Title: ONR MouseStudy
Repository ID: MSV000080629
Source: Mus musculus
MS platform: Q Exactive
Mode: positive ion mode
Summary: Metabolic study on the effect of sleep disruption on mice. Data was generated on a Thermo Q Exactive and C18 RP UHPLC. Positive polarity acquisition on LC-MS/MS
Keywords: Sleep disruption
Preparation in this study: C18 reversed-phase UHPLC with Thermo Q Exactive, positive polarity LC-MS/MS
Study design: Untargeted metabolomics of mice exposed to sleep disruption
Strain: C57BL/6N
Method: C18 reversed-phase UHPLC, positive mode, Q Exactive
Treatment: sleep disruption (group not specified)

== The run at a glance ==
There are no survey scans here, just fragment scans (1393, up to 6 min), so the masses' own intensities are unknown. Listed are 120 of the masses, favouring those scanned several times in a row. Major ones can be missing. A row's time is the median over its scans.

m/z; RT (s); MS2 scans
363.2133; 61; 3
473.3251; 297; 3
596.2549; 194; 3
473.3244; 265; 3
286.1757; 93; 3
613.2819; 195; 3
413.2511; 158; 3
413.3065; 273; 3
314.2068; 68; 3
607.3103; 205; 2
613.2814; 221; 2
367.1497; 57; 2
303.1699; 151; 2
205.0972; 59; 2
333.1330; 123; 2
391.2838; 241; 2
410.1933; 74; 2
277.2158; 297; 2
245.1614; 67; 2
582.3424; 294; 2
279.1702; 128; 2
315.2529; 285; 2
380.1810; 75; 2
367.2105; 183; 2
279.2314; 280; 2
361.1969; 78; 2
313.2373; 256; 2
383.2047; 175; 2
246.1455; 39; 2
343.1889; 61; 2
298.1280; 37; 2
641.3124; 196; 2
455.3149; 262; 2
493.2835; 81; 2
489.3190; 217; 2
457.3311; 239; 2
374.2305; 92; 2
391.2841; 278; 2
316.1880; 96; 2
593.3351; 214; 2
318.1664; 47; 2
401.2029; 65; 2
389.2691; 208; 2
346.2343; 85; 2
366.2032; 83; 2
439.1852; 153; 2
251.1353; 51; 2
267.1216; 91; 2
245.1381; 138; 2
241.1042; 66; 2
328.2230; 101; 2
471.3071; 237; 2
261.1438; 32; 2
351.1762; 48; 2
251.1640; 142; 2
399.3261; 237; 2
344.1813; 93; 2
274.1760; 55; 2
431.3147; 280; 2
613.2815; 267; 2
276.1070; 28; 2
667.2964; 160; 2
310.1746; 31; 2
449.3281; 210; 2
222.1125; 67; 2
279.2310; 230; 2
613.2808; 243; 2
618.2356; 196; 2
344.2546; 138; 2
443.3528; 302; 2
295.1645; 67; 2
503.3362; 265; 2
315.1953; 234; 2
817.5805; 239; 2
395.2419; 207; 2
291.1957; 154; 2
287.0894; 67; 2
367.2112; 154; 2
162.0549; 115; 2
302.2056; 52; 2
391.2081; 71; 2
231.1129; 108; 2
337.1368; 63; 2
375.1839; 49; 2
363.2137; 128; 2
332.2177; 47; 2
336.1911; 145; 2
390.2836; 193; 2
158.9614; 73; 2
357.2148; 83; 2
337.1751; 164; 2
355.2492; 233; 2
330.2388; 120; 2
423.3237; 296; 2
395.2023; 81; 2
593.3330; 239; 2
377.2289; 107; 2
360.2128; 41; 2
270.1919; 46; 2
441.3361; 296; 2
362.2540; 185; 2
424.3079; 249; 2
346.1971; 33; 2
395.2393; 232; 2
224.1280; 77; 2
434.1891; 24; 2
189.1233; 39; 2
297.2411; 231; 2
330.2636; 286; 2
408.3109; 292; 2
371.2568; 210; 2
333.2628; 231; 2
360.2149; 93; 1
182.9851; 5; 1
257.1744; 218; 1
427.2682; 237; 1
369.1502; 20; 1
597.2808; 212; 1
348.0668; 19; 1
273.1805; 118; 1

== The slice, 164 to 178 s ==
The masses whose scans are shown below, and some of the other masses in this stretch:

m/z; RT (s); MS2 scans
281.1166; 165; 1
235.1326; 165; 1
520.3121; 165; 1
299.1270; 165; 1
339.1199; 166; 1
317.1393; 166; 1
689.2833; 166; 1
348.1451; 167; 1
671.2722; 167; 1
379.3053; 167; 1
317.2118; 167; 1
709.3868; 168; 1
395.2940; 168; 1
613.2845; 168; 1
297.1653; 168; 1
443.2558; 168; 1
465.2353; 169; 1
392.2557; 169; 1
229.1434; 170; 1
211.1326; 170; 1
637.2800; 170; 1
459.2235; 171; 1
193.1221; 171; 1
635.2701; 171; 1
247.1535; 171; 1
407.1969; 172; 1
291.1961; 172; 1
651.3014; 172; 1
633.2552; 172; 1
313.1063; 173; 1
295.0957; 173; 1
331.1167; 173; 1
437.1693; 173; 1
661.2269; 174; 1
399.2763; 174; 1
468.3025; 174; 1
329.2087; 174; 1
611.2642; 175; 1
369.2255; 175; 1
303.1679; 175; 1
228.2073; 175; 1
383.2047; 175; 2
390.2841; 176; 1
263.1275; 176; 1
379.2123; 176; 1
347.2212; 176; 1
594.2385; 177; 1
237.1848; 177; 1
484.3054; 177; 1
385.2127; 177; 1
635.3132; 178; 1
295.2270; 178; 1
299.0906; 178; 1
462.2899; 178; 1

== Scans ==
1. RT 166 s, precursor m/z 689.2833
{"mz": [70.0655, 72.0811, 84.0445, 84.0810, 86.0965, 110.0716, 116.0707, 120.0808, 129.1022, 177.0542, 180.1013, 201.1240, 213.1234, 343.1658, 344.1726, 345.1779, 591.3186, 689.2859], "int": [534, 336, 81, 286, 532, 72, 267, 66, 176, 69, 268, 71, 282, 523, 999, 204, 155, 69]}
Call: Tentative composition C34H42N4NaO10+. Another ion of the same compound would help confirm this. Confidence 0.52.
Fragment ions: 689.2859: C34H42N4NaO10+ precursor | 213.1234: C10H17N2O3+ | 180.1013: C10H14NO2+ | 177.0542: C10H9O3+ | 129.1022: C6H13N2O+ | 120.0808: C8H10N+ | 116.0707: C5H10NO2+ | 110.0716: C5H8N3+ | 86.0965: C5H12N+ | 84.0810: C5H10N+ | 84.0445: C4H6NO+ | 72.0811: C4H10N+ | 70.0655: C4H8N+

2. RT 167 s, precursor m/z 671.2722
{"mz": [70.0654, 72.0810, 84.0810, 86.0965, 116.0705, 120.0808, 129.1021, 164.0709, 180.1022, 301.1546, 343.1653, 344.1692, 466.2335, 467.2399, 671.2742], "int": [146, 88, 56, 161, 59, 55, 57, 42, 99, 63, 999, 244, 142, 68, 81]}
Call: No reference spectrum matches. Formula: undetermined. Fragments with one fitting formula: 120.0808 C8H10N+, 116.0705 C5H10NO2+, 86.0965 C5H12N+, 84.0810 C5H10N+, 72.0810 C4H10N+, 70.0654 C4H8N+. Commonly read as 86.0965 (leucine or isoleucine immonium), though other structures fit.

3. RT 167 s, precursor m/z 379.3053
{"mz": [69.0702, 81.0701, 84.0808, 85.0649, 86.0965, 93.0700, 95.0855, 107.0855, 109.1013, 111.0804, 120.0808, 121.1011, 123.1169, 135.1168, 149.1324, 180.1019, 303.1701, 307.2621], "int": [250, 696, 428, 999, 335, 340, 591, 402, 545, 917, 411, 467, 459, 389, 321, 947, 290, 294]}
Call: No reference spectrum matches. Formula candidates: C21H39N4O2+ 0.15. Fragments with one fitting formula: 149.1324 C11H17+, 135.1168 C10H15+, 123.1169 C9H15+, 121.1011 C9H13+, 120.0808 C8H10N+, 109.1013 C8H13+, 107.0855 C8H11+, 95.0855 C7H11+, 93.0700 C7H9+, 86.0965 C5H12N+, 84.0808 C5H10N+, 81.0701 C6H9+, 69.0702 C5H9+. Commonly read as 120.0808 (phenylalanine immonium), 86.0965 (leucine or isoleucine immonium), 84.0808 (lysine or pipecolate immonium), though other structures fit.

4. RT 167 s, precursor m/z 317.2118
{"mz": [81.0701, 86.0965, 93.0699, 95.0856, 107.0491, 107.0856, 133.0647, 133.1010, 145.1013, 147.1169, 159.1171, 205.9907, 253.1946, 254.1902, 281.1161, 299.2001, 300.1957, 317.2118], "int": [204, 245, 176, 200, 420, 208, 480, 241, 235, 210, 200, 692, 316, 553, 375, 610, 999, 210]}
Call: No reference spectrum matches. Formula: undetermined. Neutral losses: H2O to 299.2001. Fragments with one fitting formula: 159.1171 C12H15+, 147.1169 C11H15+, 145.1013 C11H13+, 133.1010 C10H13+, 107.0856 C8H11+, 95.0856 C7H11+, 93.0699 C7H9+, 86.0965 C5H12N+, 81.0701 C6H9+. Commonly read as 86.0965 (leucine or isoleucine immonium), though other structures fit.

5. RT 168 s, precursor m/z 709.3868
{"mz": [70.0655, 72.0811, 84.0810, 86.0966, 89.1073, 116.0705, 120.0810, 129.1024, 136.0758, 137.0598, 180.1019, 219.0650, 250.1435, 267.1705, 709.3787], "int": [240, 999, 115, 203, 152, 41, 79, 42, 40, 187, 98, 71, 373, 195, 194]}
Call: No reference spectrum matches. Formula: undetermined. Fragments with one fitting formula: 120.0810 C8H10N+, 89.1073 C4H13N2+, 86.0966 C5H12N+, 84.0810 C5H10N+, 72.0811 C4H10N+, 70.0655 C4H8N+. Commonly read as 86.0966 (leucine or isoleucine immonium), 70.0655 (proline immonium), though other structures fit.

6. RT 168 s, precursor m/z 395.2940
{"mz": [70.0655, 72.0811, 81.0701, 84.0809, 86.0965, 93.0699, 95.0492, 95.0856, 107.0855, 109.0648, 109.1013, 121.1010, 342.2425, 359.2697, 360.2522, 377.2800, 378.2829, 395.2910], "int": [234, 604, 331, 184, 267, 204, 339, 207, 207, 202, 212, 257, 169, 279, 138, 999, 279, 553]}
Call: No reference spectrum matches. Formula: undetermined. Fragments with one fitting formula: 121.1010 C9H13+, 109.1013 C8H13+, 107.0855 C8H11+, 95.0856 C7H11+, 93.0699 C7H9+, 86.0965 C5H12N+, 84.0809 C5H10N+, 81.0701 C6H9+, 72.0811 C4H10N+, 70.0655 C4H8N+. Commonly read as 86.0965 (leucine or isoleucine immonium), 84.0809 (lysine or pipecolate immonium), 70.0655 (proline immonium), though other structures fit.

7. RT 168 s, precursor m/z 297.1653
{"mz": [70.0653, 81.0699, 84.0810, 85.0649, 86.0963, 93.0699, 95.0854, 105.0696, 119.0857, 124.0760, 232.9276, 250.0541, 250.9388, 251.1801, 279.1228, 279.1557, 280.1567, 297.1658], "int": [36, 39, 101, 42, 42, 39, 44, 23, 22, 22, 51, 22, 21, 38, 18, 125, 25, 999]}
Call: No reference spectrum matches. Formula: undetermined. Neutral losses: H2O to 279.1557. Fragments with one fitting formula: 119.0857 C9H11+, 105.0696 C8H9+, 95.0854 C7H11+, 93.0699 C7H9+, 86.0963 C5H12N+, 84.0810 C5H10N+, 81.0699 C6H9+, 70.0653 C4H8N+. Commonly read as 86.0963 (leucine or isoleucine immonium), 84.0810 (lysine or pipecolate immonium), 70.0653 (proline immonium), though other structures fit.

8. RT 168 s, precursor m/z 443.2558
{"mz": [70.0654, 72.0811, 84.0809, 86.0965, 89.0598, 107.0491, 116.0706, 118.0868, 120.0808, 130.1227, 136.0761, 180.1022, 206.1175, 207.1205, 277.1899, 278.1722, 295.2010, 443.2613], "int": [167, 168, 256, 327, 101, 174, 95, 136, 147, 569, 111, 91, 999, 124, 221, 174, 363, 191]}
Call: Tentative composition C25H35N2O5+. A better scan would help confirm this. Confidence 0.70.
Structure candidates for C25H34N2O5 [M+H]+, most likely first: 0.11 O=C(CCc1ccc(O)cc1)NCCCN(CCCCO)C(=O)CCc1ccc(O)cc1 (in silico) | 0.89 other
Fragment ions: 295.2010: C16H27N2O3+ loss of C9H8O2 | 277.1899: C16H25N2O2+ loss of C9H10O3 | 206.1175: C12H16NO2+ | 180.1022: C10H14NO2+ | 136.0761: C8H10NO+ | 130.1227: C7H16NO+ | 120.0808: C8H10N+ | 118.0868: C5H12NO2+ | 116.0706: C5H10NO2+ | 107.0491: C7H7O+ | 86.0965: C5H12N+ | 84.0809: C5H10N+ | 72.0811: C4H10N+ | 70.0654: C4H8N+

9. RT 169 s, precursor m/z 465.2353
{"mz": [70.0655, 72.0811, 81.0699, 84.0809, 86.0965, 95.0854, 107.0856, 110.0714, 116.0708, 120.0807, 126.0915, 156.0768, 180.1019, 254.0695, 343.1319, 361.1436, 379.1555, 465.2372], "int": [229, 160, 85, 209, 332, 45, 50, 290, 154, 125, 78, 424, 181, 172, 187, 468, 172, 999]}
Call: Tentative composition C25H34N2NaO5+. Another ion of the same compound would help confirm this. Confidence 0.68.
Fragment ions: 465.2372: C25H34N2NaO5+ precursor | 180.1019: C10H14NO2+ | 126.0915: C7H12NO+ | 120.0807: C8H10N+ | 116.0708: C5H10NO2+ | 107.0856: C8H11+ | 95.0854: C7H11+ | 86.0965: C5H12N+ | 84.0809: C5H10N+ | 81.0699: C6H9+ | 72.0811: C4H10N+ | 70.0655: C4H8N+

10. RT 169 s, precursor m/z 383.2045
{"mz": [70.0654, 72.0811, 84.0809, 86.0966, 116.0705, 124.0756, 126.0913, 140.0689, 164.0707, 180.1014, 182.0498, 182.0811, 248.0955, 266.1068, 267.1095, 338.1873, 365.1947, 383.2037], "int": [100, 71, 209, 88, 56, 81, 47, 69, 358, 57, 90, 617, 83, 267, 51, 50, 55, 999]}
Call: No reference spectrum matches. Formula: undetermined. Fragments with one fitting formula: 116.0705 C5H10NO2+, 86.0966 C5H12N+, 84.0809 C5H10N+, 72.0811 C4H10N+, 70.0654 C4H8N+. Commonly read as 84.0809 (lysine or pipecolate immonium), 70.0654 (proline immonium), though other structures fit.

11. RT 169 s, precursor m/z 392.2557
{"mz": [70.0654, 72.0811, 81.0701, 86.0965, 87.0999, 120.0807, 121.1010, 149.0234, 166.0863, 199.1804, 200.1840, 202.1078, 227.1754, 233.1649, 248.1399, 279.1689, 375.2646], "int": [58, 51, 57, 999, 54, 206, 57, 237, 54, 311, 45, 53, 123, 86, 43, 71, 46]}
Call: [M+H]+ of C21H33N3O4; a weak lead is Leu-Ile-Phe, CCC(C)C(NC(=O)C(N)CC(C)C)C(=O)NC(Cc1ccccc1)C(=O)O or something close to it. Confidence 0.52. Class: Polypeptides.
Fragment ions: 279.1689: C15H23N2O3+ loss of C6H11NO | 248.1399: C13H18N3O2+ loss of C8H16O2 | 233.1649: C14H21N2O+ loss of C7H13NO3 | 227.1754: C12H23N2O2+ loss of C9H11NO2 | 202.1078: C9H16NO4+ loss of C12H18N2 | 199.1804: C11H23N2O+ loss of C10H11NO3 | 166.0863: C9H12NO2+ | 149.0234: C8H5O3+ | 121.1010: C9H13+ | 120.0807: C8H10N+ | 86.0965: C5H12N+ | 81.0701: C6H9+ | 72.0811: C4H10N+ | 70.0654: C4H8N+

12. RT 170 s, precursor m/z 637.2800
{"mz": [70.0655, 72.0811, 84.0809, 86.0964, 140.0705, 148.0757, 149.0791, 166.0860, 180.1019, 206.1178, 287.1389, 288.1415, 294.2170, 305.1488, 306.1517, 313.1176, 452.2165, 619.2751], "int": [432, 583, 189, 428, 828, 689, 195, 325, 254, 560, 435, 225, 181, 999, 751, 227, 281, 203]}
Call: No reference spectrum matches. Formula: undetermined. Fragments with one fitting formula: 86.0964 C5H12N+, 84.0809 C5H10N+, 72.0811 C4H10N+, 70.0655 C4H8N+. Commonly read as 86.0964 (leucine or isoleucine immonium), 84.0809 (lysine or pipecolate immonium), 70.0655 (proline immonium), though other structures fit.

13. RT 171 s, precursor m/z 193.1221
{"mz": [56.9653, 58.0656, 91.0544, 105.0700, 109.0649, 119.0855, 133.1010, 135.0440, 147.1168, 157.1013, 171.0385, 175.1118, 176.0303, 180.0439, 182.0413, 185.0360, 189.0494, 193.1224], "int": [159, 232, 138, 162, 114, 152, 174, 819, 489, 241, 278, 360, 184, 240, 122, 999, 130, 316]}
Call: The ion is C12H17O2+. May be an in-source fragment. Confidence 1.00.
Fragment ions: 193.1224: C12H17O2+ precursor | 175.1118: C12H15O+ loss of H2O | 157.1013: C12H13+ loss of 2 H2O | 147.1168: C11H15+ loss of CH2O2 | 135.0440: C8H7O2+ loss of C4H10 | 133.1010: C10H13+ loss of C2H4O2 | 119.0855: C9H11+ loss of C3H6O2 | 109.0649: C7H9O+ loss of C5H8O | 105.0700: C8H9+ loss of C4H8O2 | 91.0544: C7H7+ loss of C5H10O2

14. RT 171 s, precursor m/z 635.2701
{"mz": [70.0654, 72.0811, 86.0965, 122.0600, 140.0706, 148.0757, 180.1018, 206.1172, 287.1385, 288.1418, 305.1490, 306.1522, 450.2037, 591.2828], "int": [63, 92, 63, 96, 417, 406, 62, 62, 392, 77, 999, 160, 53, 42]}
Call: Likely formula C33H38N4O9 ([M+H]+, ion C33H39N4O9+). A better scan would help confirm this. Confidence 0.84.
Fragment ions: 591.2828: C32H39N4O7+ loss of CO2 | 305.1490: C16H21N2O4+ | 287.1385: C16H19N2O3+ | 206.1172: C12H16NO2+ | 180.1018: C10H14NO2+ | 148.0757: C9H10NO+ | 140.0706: C7H10NO2+ | 122.0600: C7H8NO+ | 86.0965: C5H12N+ | 72.0811: C4H10N+ | 70.0654: C4H8N+

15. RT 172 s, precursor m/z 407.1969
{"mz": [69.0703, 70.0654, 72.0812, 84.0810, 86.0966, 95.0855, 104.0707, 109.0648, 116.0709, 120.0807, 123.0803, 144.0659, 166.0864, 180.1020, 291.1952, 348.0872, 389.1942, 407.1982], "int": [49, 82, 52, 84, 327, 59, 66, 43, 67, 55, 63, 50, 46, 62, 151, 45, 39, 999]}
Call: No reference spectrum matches. Formula candidates: C24H27N2O4+ 0.10. Fragments with one fitting formula: 144.0659 C6H10NO3+, 120.0807 C8H10N+, 116.0709 C5H10NO2+, 104.0707 C4H10NO2+, 95.0855 C7H11+, 86.0966 C5H12N+, 84.0810 C5H10N+, 72.0812 C4H10N+, 70.0654 C4H8N+, 69.0703 C5H9+. Commonly read as 120.0807 (phenylalanine immonium), 86.0966 (leucine or isoleucine immonium), 84.0810 (lysine or pipecolate immonium), though other structures fit.

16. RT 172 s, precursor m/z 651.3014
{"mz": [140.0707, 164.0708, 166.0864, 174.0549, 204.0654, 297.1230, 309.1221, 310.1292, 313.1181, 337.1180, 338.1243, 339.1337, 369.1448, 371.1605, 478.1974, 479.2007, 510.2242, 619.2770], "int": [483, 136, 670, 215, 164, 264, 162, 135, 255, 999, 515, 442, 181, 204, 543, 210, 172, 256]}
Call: Likely formula C34H42N4O9 ([M+H]+, ion C34H43N4O9+). Confidence 0.88.
Fragment ions: 619.2770: C33H39N4O8+ loss of CH4O | 478.1974: C26H28N3O6+ loss of C8H15NO3 | 371.1605: C20H23N2O5+ | 369.1448: C20H21N2O5+ | 339.1337: C19H19N2O4+ | 338.1243: C16H20NO7+ | 337.1180: C19H17N2O4+ | 313.1181: C17H17N2O4+ | 310.1292: C15H20NO6+ | 309.1221: C18H17N2O3+ | 297.1230: C17H17N2O3+ | 204.0654: C11H10NO3+ | 174.0549: C10H8NO2+ | 166.0864: C9H12NO2+ | 164.0708: C9H10NO2+ | 140.0707: C7H10NO2+

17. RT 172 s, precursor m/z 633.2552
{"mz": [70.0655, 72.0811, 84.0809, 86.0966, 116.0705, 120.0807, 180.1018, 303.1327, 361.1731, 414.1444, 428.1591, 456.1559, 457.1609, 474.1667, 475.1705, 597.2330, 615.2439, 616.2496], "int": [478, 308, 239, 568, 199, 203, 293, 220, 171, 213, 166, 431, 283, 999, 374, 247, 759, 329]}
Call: Likely formula C33H36N4O9 ([M+H]+, ion C33H37N4O9+). Confidence 0.83.
Fragment ions: 615.2439: C33H35N4O8+ loss of H2O | 597.2330: C33H33N4O7+ loss of 2 H2O | 457.1609: C23H25N2O8+ loss of C10H12N2O | 456.1559: C26H22N3O5+ loss of C7H15NO4 | 428.1591: C25H22N3O4+ | 414.1444: C24H20N3O4+ | 361.1731: C14H25N4O7+ | 303.1327: C16H19N2O4+ | 180.1018: C10H14NO2+ | 120.0807: C8H10N+ | 116.0705: C5H10NO2+ | 86.0966: C5H12N+ | 84.0809: C5H10N+ | 72.0811: C4H10N+ | 70.0655: C4H8N+

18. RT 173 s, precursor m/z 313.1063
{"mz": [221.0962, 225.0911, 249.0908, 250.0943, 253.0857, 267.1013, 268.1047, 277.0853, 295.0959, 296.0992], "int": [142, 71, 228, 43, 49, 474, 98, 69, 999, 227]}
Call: Likely formula C18H16O5 ([M+H]+, ion C18H17O5+). Confidence 0.89.
Fragment ions: 295.0959: C18H15O4+ loss of H2O | 277.0853: C18H13O3+ loss of 2 H2O | 267.1013: C17H15O3+ loss of CH2O2 | 253.0857: C16H13O3+ loss of C2H4O2 | 249.0908: C17H13O2+ loss of CH2O2 + H2O | 225.0911: C15H13O2+ loss of C3H4O3 | 221.0962: C16H13O+ loss of C2H4O4

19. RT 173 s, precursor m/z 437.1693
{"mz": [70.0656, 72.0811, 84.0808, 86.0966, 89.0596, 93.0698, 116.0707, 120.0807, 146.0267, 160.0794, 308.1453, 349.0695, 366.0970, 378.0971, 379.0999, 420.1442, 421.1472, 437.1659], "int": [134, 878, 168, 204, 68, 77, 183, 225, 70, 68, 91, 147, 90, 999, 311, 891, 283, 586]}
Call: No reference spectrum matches. Formula candidates: C24H25N2O6+ 0.56; C16H29N4O8S+ 0.34. Under C24H25N2O6+: assigned product ions: 420.1442 C24H22NO6+, 378.0971 C21H16NO6+, 366.0970 C20H16NO6+, 349.0695 C20H13O6+, 308.1453 C23H18N+, 120.0807 C8H10N+, 116.0707 C5H10NO2+, 93.0698 C7H9+, 86.0966 C5H12N+, 84.0808 C5H10N+, 72.0811 C4H10N+, 70.0656 C4H8N+. Neutral losses: NH3 to 420.1442, C3H9N to 378.0971.

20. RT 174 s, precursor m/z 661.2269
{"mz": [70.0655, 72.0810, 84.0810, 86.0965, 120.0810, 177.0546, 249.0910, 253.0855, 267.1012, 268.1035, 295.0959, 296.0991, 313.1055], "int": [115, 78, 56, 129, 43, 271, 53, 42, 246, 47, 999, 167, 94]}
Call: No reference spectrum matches. Formula: undetermined. Fragments with one fitting formula: 86.0965 C5H12N+, 84.0810 C5H10N+, 72.0810 C4H10N+, 70.0655 C4H8N+.

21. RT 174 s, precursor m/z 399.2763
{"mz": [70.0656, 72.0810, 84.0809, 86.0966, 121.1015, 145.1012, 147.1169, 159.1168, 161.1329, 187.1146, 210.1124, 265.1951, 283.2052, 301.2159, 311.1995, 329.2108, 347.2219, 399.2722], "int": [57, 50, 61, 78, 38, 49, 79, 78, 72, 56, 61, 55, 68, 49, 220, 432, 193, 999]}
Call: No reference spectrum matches. Formula: undetermined. Fragments with one fitting formula: 161.1329 C12H17+, 159.1168 C12H15+, 147.1169 C11H15+, 145.1012 C11H13+, 121.1015 C9H13+, 86.0966 C5H12N+, 84.0809 C5H10N+, 72.0810 C4H10N+, 70.0656 C4H8N+. Commonly read as 86.0966 (leucine or isoleucine immonium), though other structures fit.

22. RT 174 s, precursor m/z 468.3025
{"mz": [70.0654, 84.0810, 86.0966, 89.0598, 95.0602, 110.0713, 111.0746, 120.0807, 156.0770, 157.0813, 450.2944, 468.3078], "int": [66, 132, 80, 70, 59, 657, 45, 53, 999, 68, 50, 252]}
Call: Likely formula C24H41N3O6 ([M+H]+, ion C24H42N3O6+). Confidence 0.72.
Fragment ions: 468.3078: C24H42N3O6+ precursor | 450.2944: C24H40N3O5+ loss of H2O | 156.0770: C6H10N3O2+ | 120.0807: C8H10N+ | 110.0713: C5H8N3+ | 95.0602: C5H7N2+ | 86.0966: C5H12N+ | 84.0810: C5H10N+ | 70.0654: C4H8N+

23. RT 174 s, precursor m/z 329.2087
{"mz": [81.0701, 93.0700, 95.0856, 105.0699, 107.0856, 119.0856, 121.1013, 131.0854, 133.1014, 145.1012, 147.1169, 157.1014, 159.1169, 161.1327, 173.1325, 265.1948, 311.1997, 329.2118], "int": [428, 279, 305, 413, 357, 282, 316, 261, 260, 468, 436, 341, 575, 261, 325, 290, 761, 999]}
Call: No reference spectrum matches. Formula: undetermined. Neutral losses: H2O to 311.1997, CH2O2 + H2O to 265.1948. Fragments with one fitting formula: 173.1325 C13H17+, 161.1327 C12H17+, 159.1169 C12H15+, 147.1169 C11H15+, 145.1012 C11H13+, 133.1014 C10H13+, 131.0854 C10H11+, 121.1013 C9H13+, 119.0856 C9H11+, 107.0856 C8H11+, 105.0699 C8H9+, 95.0856 C7H11+, 93.0700 C7H9+, 81.0701 C6H9+.

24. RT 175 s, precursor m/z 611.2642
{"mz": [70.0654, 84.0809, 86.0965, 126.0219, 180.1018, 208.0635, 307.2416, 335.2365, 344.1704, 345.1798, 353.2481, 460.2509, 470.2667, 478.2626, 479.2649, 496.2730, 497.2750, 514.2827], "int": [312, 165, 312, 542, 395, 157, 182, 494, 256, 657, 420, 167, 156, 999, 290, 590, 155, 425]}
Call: Tentative composition C26H47N2O10S2+. Confidence 0.62.
Structure candidates for C26H43NO10S2 [M+NH4]+, most likely first: 0.39 Taurocholenate sulfate, CC(C=CC(=O)NCCS(=O)(=O)O)C1CCC2C3C(O)CC4CC(OS(=O)(=O)O)CCC4(C)C3CC(O)C12C | 0.05 CC(CCC(=O)NCCS(=O)(=O)O)C1CCC2C3C(O)C=C4CC(OS(=O)(=O)O)CCC4(C)C3CC(O)C12C | 0.56 other
Fragment ions: 514.2827: C26H44NO7S+ loss of H3NO3S | 496.2730: C23H46NO6S2+ loss of C3HNO4 | 460.2509: C22H38NO9+ loss of C4H9NOS2 | 208.0635: C7H14NO4S+ | 180.1018: C10H14NO2+ | 126.0219: C2H8NO3S+ | 86.0965: C5H12N+ | 84.0809: C5H10N+ | 70.0654: C4H8N+

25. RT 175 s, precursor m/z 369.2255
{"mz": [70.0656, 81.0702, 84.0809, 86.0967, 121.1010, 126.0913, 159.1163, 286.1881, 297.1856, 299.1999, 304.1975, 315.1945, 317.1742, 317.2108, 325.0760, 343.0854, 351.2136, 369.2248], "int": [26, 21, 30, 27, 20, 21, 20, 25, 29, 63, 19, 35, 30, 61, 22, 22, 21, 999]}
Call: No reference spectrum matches. Formula: undetermined. Neutral losses: 3 H2O to 315.1945. Fragments with one fitting formula: 159.1163 C12H15+, 121.1010 C9H13+, 86.0967 C5H12N+, 84.0809 C5H10N+, 81.0702 C6H9+, 70.0656 C4H8N+. Commonly read as 86.0967 (leucine or isoleucine immonium), 84.0809 (lysine or pipecolate immonium), 70.0656 (proline immonium), though other structures fit.

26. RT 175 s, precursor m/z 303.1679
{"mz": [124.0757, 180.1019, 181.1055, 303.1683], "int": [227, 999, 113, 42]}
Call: Tentative composition C17H23N2O3+. Confidence 0.53.
Fragment ions: 303.1683: C17H23N2O3+ precursor | 180.1019: C10H14NO2+ loss of C7H9NO | 124.0757: C7H10NO+ loss of C10H13NO2

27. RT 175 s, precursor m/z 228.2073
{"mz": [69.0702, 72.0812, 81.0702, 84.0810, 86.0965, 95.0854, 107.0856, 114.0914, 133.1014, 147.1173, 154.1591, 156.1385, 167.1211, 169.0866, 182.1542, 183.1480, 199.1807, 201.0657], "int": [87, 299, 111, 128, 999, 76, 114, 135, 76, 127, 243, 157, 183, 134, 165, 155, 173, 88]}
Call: The ion is C12H26N3O+. A better scan would help confirm this. Confidence 0.91.
Fragment ions: 199.1807: C11H23N2O+ loss of CH3N | 183.1480: C10H19N2O+ loss of C2H7N | 182.1542: C11H20NO+ loss of CH6N2 | 156.1385: C9H18NO+ loss of C3H8N2 | 154.1591: C10H20N+ loss of C2H6N2O | 114.0914: C6H12NO+ loss of C6H14N2 | 107.0856: C8H11+ | 95.0854: C7H11+ loss of C5H15N3O | 86.0965: C5H12N+ loss of C7H14N2O | 84.0810: C5H10N+ loss of C7H16N2O | 81.0702: C6H9+ loss of C6H17N3O | 72.0812: C4H10N+ loss of C8H16N2O | 69.0702: C5H9+ loss of C7H17N3O

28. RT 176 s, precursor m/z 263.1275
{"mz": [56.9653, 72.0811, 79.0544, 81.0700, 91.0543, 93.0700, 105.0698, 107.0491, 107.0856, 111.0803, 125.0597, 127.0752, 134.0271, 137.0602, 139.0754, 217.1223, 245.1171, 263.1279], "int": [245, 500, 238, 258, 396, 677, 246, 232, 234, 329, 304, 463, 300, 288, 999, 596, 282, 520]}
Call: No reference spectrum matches. Formula: undetermined. Neutral losses: H2O to 245.1171, CH2O2 to 217.1223. Fragments with one fitting formula: 107.0856 C8H11+, 105.0698 C8H9+, 93.0700 C7H9+, 91.0543 C7H7+, 81.0700 C6H9+, 79.0544 C6H7+, 72.0811 C4H10N+. Commonly read as 91.0543 (benzyl or tropylium), though other structures fit.

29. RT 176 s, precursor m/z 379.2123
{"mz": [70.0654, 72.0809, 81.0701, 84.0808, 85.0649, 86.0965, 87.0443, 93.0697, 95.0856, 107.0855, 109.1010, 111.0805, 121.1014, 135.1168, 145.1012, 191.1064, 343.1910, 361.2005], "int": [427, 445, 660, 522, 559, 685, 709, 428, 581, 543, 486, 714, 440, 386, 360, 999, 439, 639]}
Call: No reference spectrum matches. Formula candidates: C22H27N4O2+ 0.58. Top candidate: [M+H]+ of C22H26N4O2. Under C22H27N4O2+: assigned product ions: 361.2005 C22H25N4O+, 343.1910 C22H23N4+, 191.1064 C12H15O2+, 145.1012 C11H13+, 135.1168 C10H15+, 121.1014 C9H13+, 111.0805 C7H11O+, 109.1010 C8H13+, 107.0855 C8H11+, 95.0856 C7H11+, 93.0697 C7H9+, 87.0443 C4H7O2+, 86.0965 C5H12N+, 85.0649 C5H9O+, 84.0808 C5H10N+, 81.0701 C6H9+, 72.0809 C4H10N+, 70.0654 C4H8N+. Neutral losses: H2O to 361.2005, 2 H2O to 343.1910.

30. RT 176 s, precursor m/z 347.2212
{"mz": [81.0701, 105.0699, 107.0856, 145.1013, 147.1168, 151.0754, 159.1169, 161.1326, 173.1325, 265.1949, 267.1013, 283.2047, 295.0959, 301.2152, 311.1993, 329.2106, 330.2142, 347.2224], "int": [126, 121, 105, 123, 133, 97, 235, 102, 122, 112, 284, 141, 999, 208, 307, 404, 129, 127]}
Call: Likely formula C21H30O4 ([M+H]+, ion C21H31O4+). Confidence 0.76.
Fragment ions: 347.2224: C21H31O4+ precursor | 329.2106: C21H29O3+ loss of H2O | 311.1993: C21H27O2+ loss of 2 H2O | 301.2152: C20H29O2+ loss of CH2O2 | 283.2047: C20H27O+ loss of CH2O2 + H2O | 265.1949: C20H25+ | 173.1325: C13H17+ loss of C8H14O4 | 161.1326: C12H17+ loss of C9H14O4 | 159.1169: C12H15+ loss of C9H16O4 | 151.0754: C9H11O2+ loss of C12H20O2 | 147.1168: C11H15+ | 145.1013: C11H13+ | 107.0856: C8H11+ | 105.0699: C8H9+ | 81.0701: C6H9+

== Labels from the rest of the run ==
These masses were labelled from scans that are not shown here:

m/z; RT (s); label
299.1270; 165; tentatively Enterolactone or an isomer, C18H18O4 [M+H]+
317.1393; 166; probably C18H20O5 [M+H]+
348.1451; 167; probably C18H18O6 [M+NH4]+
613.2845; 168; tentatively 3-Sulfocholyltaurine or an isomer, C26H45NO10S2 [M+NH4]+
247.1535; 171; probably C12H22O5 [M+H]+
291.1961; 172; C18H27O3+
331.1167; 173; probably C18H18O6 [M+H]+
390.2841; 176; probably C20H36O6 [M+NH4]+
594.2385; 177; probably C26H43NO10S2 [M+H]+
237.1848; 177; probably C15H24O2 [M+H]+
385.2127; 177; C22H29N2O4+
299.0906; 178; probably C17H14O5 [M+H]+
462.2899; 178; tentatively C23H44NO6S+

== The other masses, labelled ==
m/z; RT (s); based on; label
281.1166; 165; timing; probably [M+H-H2O]+ of the molecule that gives 299.1270 (tentatively Enterolactone or an isomer)
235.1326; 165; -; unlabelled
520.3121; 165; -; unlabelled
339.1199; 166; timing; probably [M+Na]+ of the molecule that gives 317.1393 (C18H20O5)
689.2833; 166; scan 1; tentatively C34H42N4NaO10+
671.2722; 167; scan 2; unlabelled
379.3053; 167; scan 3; unlabelled
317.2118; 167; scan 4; unlabelled
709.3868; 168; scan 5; unlabelled
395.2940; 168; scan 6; unlabelled
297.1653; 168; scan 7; unlabelled
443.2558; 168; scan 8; tentatively C25H35N2O5+
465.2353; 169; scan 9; tentatively C25H34N2NaO5+
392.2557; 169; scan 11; tentatively Leu-Ile-Phe or an isomer, C21H33N3O4 [M+H]+
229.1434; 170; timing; probably [M+H-H2O]+ of the molecule that gives 247.1535 (C12H22O5)
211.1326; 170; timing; probably [M+H-2H2O]+ of the molecule that gives 247.1535 (C12H22O5)
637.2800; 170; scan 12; unlabelled
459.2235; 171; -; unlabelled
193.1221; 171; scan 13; C12H17O2+
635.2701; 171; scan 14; probably C33H38N4O9 [M+H]+
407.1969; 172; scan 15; unlabelled
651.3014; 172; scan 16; probably C34H42N4O9 [M+H]+
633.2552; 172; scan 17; probably C33H36N4O9 [M+H]+
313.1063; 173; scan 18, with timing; probably [M+H-H2O]+ of the molecule that gives 331.1167 (C18H18O6)
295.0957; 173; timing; probably [M+H-2H2O]+ of the molecule that gives 331.1167 (C18H18O6)
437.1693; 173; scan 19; unlabelled
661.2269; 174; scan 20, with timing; probably [2M+H]+ of the molecule that gives 331.1167 (C18H18O6)
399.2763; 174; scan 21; unlabelled
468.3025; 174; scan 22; probably C24H41N3O6 [M+H]+
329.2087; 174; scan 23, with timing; probably [M+H-H2O]+ of the molecule that gives 347.2212 (C21H30O4)
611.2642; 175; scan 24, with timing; probably [M+NH4]+ of the molecule that gives 594.2385 (C26H43NO10S2)
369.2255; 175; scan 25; unlabelled
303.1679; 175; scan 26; tentatively C17H23N2O3+
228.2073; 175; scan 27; probably C12H26N3O+
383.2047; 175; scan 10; unlabelled
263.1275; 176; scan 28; unlabelled
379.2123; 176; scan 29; unlabelled
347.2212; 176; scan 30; probably C21H30O4 [M+H]+
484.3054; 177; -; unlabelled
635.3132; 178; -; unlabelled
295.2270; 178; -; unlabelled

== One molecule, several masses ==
- At 165 s, 2 masses probably come from one molecule, tentatively Enterolactone or an isomer (C18H18O4): 299.1270 [M+H]+ and 281.1166 [M+H-H2O]+.
- At 166 s, 2 masses probably come from one molecule, C18H20O5: 317.1393 [M+H]+ and 339.1199 [M+Na]+.
- At 171 s, 3 masses probably come from one molecule, C12H22O5: 247.1535 [M+H]+, 229.1434 [M+H-H2O]+ and 211.1326 [M+H-2H2O]+.
- At 173 s, 4 masses probably come from one molecule, C18H18O6: 331.1167 [M+H]+, 313.1063 [M+H-H2O]+, 295.0957 [M+H-2H2O]+ and 661.2269 [2M+H]+.
- At 176 s, 2 masses probably come from one molecule, C21H30O4: 347.2212 [M+H]+ and 329.2087 [M+H-H2O]+.
- At 177 s, 2 masses probably come from one molecule, C26H43NO10S2: 594.2385 [M+H]+ and 611.2642 [M+NH4]+.